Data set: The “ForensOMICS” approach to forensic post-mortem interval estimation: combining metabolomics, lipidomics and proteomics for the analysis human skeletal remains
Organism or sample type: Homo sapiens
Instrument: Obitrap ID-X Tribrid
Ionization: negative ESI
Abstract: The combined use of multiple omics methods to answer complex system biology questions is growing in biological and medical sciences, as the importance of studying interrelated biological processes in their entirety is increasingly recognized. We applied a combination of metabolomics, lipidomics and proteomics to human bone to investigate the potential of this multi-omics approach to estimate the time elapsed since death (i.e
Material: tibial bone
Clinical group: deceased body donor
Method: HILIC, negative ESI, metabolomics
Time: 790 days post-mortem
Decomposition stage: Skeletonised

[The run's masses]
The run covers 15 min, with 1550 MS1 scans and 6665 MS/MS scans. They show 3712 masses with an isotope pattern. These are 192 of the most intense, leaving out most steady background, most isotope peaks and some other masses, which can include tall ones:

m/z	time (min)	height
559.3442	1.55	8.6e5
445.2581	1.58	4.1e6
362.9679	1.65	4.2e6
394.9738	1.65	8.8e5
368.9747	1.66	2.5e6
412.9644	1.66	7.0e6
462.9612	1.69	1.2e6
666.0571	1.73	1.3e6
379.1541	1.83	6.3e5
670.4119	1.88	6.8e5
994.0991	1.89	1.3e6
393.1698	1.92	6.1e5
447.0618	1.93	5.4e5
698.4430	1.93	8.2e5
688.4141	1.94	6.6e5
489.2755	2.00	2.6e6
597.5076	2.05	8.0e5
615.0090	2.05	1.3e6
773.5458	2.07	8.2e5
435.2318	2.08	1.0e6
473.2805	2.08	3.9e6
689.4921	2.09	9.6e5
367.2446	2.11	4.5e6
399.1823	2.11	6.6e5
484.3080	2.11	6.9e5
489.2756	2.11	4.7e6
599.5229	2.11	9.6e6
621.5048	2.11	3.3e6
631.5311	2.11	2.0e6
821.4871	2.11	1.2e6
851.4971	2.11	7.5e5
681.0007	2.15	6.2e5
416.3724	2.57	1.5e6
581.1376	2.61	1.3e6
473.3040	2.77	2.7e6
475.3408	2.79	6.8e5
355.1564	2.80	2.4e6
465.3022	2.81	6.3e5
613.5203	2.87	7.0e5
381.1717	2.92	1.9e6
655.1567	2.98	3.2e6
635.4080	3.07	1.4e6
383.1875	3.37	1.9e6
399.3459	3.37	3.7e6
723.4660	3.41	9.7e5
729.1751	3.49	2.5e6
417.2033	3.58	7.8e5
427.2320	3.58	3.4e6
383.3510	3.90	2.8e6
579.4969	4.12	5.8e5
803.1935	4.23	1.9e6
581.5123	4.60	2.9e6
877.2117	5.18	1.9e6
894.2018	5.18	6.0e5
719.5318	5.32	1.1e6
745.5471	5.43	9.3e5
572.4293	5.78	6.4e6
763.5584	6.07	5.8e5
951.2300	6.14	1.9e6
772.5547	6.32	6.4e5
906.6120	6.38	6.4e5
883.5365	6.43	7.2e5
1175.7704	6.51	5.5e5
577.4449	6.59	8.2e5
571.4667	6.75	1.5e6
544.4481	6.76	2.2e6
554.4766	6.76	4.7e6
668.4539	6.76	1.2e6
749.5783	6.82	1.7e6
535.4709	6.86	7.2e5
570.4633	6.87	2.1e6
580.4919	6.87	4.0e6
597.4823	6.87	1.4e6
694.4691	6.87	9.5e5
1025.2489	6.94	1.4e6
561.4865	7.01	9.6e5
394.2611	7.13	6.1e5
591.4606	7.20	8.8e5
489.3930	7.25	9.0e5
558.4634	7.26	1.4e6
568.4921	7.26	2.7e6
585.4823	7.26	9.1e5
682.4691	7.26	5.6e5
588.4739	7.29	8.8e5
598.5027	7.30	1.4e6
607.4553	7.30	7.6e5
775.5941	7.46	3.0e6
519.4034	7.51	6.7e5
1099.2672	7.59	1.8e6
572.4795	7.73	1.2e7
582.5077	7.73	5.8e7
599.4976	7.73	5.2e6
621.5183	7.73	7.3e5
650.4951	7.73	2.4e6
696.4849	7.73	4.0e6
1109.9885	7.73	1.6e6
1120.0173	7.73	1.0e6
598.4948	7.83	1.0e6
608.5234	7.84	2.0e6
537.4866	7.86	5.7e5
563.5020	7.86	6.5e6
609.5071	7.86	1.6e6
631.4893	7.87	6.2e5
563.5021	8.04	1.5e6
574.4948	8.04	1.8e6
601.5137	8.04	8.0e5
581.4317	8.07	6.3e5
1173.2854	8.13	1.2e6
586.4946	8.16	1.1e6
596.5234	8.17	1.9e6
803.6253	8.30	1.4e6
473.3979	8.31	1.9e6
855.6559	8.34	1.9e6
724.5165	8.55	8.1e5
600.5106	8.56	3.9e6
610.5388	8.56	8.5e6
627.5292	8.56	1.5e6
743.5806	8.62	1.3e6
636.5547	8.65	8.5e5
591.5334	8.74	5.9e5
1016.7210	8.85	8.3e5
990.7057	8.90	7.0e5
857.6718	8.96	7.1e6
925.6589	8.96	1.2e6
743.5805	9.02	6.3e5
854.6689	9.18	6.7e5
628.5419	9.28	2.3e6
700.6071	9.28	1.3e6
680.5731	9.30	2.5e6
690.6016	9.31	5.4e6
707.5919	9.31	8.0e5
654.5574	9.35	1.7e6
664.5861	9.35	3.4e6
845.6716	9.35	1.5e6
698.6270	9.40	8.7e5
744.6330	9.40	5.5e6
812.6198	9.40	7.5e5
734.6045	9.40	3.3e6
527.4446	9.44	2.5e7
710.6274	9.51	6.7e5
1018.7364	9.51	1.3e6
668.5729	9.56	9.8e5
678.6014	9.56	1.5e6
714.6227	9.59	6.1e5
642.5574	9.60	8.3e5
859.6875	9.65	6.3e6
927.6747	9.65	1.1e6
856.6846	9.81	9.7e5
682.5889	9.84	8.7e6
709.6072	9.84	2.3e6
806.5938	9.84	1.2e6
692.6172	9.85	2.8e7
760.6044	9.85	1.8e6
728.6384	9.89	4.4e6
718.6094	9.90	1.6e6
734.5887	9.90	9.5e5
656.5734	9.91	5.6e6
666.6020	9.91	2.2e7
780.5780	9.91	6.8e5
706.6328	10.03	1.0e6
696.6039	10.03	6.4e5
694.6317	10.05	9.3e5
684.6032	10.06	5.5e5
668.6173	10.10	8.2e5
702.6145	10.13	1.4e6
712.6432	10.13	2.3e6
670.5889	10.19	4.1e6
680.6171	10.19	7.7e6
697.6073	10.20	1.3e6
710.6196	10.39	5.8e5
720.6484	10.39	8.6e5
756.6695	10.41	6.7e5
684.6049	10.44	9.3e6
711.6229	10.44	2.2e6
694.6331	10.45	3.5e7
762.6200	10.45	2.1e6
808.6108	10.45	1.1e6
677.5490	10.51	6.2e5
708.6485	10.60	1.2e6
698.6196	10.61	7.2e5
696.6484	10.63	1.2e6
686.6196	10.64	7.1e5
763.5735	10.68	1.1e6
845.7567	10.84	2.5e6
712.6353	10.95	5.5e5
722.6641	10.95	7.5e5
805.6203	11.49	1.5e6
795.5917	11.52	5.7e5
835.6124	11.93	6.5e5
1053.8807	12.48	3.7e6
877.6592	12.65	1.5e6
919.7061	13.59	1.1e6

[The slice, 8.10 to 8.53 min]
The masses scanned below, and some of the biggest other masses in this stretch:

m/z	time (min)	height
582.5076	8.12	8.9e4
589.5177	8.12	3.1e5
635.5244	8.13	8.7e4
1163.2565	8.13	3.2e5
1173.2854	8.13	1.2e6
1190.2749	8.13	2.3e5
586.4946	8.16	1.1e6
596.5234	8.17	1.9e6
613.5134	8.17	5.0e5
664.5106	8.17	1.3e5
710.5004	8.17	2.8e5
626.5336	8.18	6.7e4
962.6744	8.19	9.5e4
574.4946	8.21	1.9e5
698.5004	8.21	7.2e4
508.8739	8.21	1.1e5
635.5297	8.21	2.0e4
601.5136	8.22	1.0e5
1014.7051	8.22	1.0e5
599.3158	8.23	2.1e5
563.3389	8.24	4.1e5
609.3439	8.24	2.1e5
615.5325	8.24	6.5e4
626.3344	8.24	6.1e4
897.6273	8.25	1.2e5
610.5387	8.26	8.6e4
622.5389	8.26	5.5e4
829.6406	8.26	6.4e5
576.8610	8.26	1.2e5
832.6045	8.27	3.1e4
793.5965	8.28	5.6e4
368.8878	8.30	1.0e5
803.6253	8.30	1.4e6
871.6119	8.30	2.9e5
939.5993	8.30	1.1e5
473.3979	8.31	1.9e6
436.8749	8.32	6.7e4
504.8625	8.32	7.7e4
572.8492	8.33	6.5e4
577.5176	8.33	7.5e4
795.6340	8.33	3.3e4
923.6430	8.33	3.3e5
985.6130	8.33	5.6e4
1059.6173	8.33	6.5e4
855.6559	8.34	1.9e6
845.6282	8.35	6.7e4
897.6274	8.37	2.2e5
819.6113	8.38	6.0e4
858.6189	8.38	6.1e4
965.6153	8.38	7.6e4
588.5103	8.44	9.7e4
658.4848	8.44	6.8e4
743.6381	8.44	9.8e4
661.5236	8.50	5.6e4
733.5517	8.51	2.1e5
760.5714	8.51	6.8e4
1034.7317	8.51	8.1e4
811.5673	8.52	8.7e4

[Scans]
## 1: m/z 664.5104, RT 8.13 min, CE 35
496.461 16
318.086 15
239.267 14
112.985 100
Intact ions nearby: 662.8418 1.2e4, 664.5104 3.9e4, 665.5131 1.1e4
Ion formula probably C37H71NNaO7-. This ion alone may not settle the call.
Peaks:
112.985 C2H2NaO4-

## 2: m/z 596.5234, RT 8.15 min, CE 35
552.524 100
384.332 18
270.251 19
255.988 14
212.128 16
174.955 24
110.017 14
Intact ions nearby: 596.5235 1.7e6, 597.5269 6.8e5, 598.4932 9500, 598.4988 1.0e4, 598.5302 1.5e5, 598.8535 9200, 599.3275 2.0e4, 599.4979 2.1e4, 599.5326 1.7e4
Ion formula C36H70NO5-; adduct and structure open. This scan alone may not settle the call. Some main peaks are unassigned, so the spectrum may be mixed.

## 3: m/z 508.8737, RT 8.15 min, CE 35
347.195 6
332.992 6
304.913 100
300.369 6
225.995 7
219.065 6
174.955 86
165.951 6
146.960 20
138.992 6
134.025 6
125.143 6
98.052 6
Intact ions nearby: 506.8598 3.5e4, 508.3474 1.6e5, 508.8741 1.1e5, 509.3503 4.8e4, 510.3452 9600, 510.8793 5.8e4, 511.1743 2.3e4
Likely inorganic or metal-containing ion. The spectrum may be mixed.

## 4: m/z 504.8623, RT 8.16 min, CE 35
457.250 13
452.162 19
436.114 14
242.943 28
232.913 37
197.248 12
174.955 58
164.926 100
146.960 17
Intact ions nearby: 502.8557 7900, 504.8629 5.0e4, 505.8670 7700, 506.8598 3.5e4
Likely inorganic or metal-containing ion.

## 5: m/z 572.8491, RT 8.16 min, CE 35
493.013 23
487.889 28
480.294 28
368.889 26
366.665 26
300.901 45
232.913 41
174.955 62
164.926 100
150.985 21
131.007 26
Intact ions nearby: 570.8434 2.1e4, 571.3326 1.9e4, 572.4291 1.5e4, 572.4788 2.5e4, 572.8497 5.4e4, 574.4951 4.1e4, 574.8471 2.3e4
Likely inorganic or metal-containing ion.

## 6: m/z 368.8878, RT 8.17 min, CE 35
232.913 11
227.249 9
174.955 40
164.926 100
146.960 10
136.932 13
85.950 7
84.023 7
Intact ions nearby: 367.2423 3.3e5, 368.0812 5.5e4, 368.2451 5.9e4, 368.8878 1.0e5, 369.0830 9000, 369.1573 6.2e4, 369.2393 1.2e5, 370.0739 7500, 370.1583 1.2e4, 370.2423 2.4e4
Likely inorganic or metal-containing ion. The spectrum may be mixed.

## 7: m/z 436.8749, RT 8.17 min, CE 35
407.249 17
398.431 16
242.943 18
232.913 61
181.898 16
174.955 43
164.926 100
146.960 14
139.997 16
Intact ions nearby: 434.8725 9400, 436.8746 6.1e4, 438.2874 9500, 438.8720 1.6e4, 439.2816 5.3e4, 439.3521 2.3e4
Likely inorganic or metal-containing ion.

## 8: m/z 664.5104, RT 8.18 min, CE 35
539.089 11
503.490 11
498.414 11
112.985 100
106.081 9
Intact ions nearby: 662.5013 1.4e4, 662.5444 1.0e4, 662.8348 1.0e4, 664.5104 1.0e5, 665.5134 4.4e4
Appears at about the same time as scan 2, and the two masses fit one molecule, C35H69NO3, as [M+HCOO]- there and [M+HCOO+HCOONa]- here. So this ion is probably C37H71NNaO7-.
Peaks:
112.985 C2H2NaO4-

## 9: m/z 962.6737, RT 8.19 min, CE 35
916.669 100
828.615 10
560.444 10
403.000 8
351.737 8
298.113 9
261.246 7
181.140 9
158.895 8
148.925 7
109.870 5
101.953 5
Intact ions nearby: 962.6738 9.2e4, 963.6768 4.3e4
Ion formula probably C51H96NO15-. This scan alone may not settle the call.
Peaks:
298.113 C10H20NO9-
828.615 C46H86NO11- loss of C5H10O4
916.669 C50H94NO13- loss of CH2O2

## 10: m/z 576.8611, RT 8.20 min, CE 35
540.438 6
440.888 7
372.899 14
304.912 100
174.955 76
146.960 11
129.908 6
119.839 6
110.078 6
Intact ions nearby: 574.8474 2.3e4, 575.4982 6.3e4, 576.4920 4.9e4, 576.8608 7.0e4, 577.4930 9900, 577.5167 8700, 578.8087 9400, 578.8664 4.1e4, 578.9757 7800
Likely inorganic or metal-containing ion.

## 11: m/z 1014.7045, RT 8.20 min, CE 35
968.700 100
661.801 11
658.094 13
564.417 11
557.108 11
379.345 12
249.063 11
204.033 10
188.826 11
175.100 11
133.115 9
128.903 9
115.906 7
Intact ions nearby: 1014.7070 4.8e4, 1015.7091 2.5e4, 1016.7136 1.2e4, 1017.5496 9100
Ion formula probably C59H101NO10P-. This scan alone may not settle the call.
Peaks:
564.417 C33H59NO4P-
968.700 C58H99NO8P- loss of CH2O2

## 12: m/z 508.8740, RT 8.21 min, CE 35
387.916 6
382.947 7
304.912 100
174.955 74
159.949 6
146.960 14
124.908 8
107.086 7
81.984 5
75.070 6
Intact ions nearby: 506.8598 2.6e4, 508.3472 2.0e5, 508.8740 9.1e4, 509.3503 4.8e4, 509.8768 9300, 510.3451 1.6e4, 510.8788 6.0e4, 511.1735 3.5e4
Likely inorganic or metal-containing ion. The spectrum may be mixed.

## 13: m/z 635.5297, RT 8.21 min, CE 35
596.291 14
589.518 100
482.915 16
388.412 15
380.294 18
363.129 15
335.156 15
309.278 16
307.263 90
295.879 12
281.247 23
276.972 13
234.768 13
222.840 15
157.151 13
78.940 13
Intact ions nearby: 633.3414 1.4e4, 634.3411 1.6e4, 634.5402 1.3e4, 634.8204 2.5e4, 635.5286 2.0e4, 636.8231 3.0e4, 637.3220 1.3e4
Ion formula probably C39H71O6-. This ion alone may not settle the call.
Peaks:
281.247 C18H33O2-
307.263 C20H35O2-
309.278 C20H37O2-
589.518 C38H69O4- loss of CH2O2

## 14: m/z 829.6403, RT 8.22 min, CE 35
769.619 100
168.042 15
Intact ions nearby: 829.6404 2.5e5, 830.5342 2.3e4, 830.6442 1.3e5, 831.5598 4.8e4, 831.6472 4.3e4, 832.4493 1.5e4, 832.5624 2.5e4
Level 3: SM 40:2;O2 | C45H89N2O6P | [M+HCOO]-.
Peaks:
168.042 C4H11NO4P-
769.619 C44H86N2O6P- loss of C2H4O2

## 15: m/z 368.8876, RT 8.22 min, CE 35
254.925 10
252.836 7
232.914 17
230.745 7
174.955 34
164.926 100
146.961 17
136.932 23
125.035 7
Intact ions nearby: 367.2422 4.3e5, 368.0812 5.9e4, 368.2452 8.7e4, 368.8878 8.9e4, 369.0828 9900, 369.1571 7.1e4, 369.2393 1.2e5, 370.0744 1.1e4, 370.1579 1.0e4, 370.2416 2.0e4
Likely inorganic or metal-containing ion. The spectrum may be mixed.

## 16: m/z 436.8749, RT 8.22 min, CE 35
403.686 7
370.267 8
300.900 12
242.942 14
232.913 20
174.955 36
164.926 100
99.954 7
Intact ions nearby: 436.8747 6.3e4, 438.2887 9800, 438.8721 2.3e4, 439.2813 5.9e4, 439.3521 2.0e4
Likely inorganic or metal-containing ion.

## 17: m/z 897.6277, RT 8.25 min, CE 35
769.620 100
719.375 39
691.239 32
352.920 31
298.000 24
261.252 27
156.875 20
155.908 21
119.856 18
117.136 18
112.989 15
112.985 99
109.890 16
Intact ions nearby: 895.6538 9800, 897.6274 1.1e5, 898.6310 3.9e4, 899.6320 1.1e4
Comes out with scan 14, and the two masses fit one molecule, C45H89N2O6P, as [M+HCOO]- there and [M+HCOO+HCOONa]- here. The ion is then C47H91N2NaO10P-.
Peaks:
112.985 C2H2NaO4-
261.252 C14H33N2O2-

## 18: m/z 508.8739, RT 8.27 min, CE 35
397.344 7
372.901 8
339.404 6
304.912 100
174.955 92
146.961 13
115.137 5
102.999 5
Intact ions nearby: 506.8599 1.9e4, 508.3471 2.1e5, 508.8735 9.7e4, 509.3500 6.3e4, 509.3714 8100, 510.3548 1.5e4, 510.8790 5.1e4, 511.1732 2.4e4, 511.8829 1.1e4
Likely inorganic or metal-containing ion. The spectrum may be mixed.

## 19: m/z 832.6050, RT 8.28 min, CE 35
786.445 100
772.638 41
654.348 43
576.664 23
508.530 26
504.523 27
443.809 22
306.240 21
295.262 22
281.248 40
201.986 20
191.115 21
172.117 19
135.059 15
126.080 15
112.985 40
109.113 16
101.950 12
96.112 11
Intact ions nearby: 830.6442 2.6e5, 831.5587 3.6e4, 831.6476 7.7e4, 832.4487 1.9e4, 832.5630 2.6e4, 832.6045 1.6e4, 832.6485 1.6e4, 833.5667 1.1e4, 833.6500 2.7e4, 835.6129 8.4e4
Ion formula probably C45H87NO10P-. Some main peaks are unassigned, so the spectrum may be mixed. The spectrum may be mixed.

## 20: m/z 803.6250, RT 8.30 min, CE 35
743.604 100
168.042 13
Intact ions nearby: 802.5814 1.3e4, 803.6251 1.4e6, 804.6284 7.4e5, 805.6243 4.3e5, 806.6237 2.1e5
Lipid SM 38:1;O2 (C43H87N2O6P, [M+HCOO]-); chains and positions are not fixed.
Peaks:
168.042 C4H11NO4P-
743.604 C42H84N2O6P- loss of C2H4O2

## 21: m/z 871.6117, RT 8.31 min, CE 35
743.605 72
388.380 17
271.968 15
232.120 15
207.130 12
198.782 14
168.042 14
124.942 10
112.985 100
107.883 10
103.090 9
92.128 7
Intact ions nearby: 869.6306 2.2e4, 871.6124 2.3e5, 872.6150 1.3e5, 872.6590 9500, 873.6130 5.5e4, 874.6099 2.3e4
Appears at about the same time as scan 20, and together they fit one molecule, C43H87N2O6P, as [M+HCOO]- there and [M+HCOO+HCOONa]- here. That would make the ion C45H89N2NaO10P-.
Peaks:
112.985 C2H2NaO4-
388.380 C23H50NO3-

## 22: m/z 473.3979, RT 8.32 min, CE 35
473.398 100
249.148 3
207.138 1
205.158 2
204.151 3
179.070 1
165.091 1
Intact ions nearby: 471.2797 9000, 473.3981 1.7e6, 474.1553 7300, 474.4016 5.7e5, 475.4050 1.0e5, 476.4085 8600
C31H53O3-; most likely C31H54O3 as [M-H]-. No structure assigned.
Candidates for C31H54O3 [M-H]-, with the chance of each:
hexadecyl 3,5-ditert-butyl-4-hydroxybenzoate, CCCCCCCCCCCCCCCCOC(=O)c1cc(C(C)(C)C)c(O)c(C(C)(C)C)c1 0.46
hexadecyl 3,5-dibutyl-4-hydroxybenzoate, CCCCCCCCCCCCCCCCOC(=O)c1cc(CCCC)c(O)c(CCCC)c1 0.12
hexadecyl 4-hydroxy-3,5-bis(2-methylpropyl)benzoate, CCCCCCCCCCCCCCCCOC(=O)c1cc(CC(C)C)c(O)c(CC(C)C)c1 0.04
something else 0.38
Peaks:
165.091 C10H13O2-
179.070 C10H11O3-
205.158 C14H21O-
207.138 C13H19O2-
249.148 C15H21O3-
473.398 C31H53O3- precursor

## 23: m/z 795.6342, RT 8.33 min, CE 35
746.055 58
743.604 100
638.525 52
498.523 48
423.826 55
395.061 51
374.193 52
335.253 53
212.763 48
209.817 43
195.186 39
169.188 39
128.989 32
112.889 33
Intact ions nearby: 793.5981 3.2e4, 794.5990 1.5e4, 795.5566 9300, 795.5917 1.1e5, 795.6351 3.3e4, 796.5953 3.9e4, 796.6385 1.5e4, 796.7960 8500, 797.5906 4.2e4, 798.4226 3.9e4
Ion formula probably C46H88N2O6P-. This ion alone may not settle the call. The spectrum may be mixed.

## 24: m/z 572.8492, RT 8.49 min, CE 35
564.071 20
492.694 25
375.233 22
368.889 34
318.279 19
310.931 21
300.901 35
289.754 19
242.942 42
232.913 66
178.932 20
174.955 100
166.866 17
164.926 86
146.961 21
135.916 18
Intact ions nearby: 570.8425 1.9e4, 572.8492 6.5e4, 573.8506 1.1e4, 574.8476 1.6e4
Likely inorganic or metal-containing ion.

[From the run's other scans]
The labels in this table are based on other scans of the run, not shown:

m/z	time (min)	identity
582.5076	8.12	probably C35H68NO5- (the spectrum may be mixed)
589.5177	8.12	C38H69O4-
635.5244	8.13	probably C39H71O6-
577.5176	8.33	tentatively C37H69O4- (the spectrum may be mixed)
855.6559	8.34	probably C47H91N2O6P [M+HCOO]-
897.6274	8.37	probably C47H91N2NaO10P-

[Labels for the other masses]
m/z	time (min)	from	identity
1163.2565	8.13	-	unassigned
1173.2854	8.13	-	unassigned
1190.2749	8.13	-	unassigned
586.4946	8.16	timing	probably [M+Cl]- of the molecule that gives 596.5234 (C35H69NO3)
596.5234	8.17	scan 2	probably C36H70NO5- (the spectrum may be mixed), which with 586.4946, 613.5134 and 664.5106 fits [M+HCOO]- of C35H69NO3
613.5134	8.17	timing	probably [M+NO3]- of the molecule that gives 596.5234 (C35H69NO3)
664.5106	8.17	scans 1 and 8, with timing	probably [M+HCOO+HCOONa]- of the molecule that gives 596.5234 (C35H69NO3)
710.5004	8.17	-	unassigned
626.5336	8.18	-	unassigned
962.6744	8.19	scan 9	tentatively C51H96NO15-
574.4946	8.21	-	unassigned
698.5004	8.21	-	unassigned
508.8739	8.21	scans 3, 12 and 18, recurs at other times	probably an inorganic or metal-containing ion (perhaps background, or a peak's tail)
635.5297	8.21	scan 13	tentatively C39H71O6-
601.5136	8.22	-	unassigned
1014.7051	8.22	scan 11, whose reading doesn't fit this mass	unassigned
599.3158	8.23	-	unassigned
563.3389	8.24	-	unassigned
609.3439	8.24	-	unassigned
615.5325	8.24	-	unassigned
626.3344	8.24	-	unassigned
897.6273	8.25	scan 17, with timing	probably [M+HCOO+HCOONa]- of the molecule that gives 829.6406 (SM 40:2;O2)
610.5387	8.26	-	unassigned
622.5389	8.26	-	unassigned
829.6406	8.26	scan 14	SM 40:2;O2, C45H89N2O6P [M+HCOO]-
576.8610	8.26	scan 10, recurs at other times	probably an inorganic or metal-containing ion (perhaps background, or a peak's tail)
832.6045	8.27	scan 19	tentatively C45H87NO10P- (the spectrum may be mixed)
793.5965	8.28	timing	probably [M+Cl]- of the molecule that gives 803.6253 (SM 38:1;O2)
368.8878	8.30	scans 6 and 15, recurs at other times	probably an inorganic or metal-containing ion (perhaps background, or a peak's tail)
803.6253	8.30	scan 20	SM 38:1;O2, C43H87N2O6P [M+HCOO]-
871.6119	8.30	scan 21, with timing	probably [M+HCOO+HCOONa]- of the molecule that gives 803.6253 (SM 38:1;O2)
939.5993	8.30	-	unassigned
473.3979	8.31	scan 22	probably C31H54O3 [M-H]-
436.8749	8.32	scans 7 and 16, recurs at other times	probably an inorganic or metal-containing ion (perhaps background, or a peak's tail)
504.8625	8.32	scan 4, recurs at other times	probably an inorganic or metal-containing ion (perhaps background, or a peak's tail)
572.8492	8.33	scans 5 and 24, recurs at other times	probably an inorganic or metal-containing ion (perhaps background, or a peak's tail)
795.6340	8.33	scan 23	tentatively C46H88N2O6P- (the spectrum may be mixed)
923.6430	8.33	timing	probably [M+HCOO+HCOONa]- of the molecule that gives 855.6559 (C47H91N2O6P)
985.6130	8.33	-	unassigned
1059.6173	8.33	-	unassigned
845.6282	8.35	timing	probably [M+Cl]- of the molecule that gives 855.6559 (C47H91N2O6P)
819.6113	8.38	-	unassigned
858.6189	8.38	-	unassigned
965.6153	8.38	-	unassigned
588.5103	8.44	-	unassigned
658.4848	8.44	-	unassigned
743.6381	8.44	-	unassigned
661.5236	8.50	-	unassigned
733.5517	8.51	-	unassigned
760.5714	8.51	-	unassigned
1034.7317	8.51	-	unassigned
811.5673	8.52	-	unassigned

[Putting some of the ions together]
- At 8.17 min, 4 masses probably come from one molecule, C35H69NO3: 596.5234 [M+HCOO]-, 586.4946 [M+Cl]-, 613.5134 [M+NO3]- and 664.5106 [M+HCOO+HCOONa]-.
- At 8.26 min, 2 masses probably come from one molecule, SM 40:2;O2 (C45H89N2O6P): 829.6406 [M+HCOO]- and 897.6273 [M+HCOO+HCOONa]-.
- At 8.30 min, 3 masses probably come from one molecule, SM 38:1;O2 (C43H87N2O6P): 803.6253 [M+HCOO]-, 793.5965 [M+Cl]- and 871.6119 [M+HCOO+HCOONa]-.
- At 8.34 min, 3 masses probably come from one molecule, C47H91N2O6P: 855.6559 [M+HCOO]-, 845.6282 [M+Cl]- and 923.6430 [M+HCOO+HCOONa]-.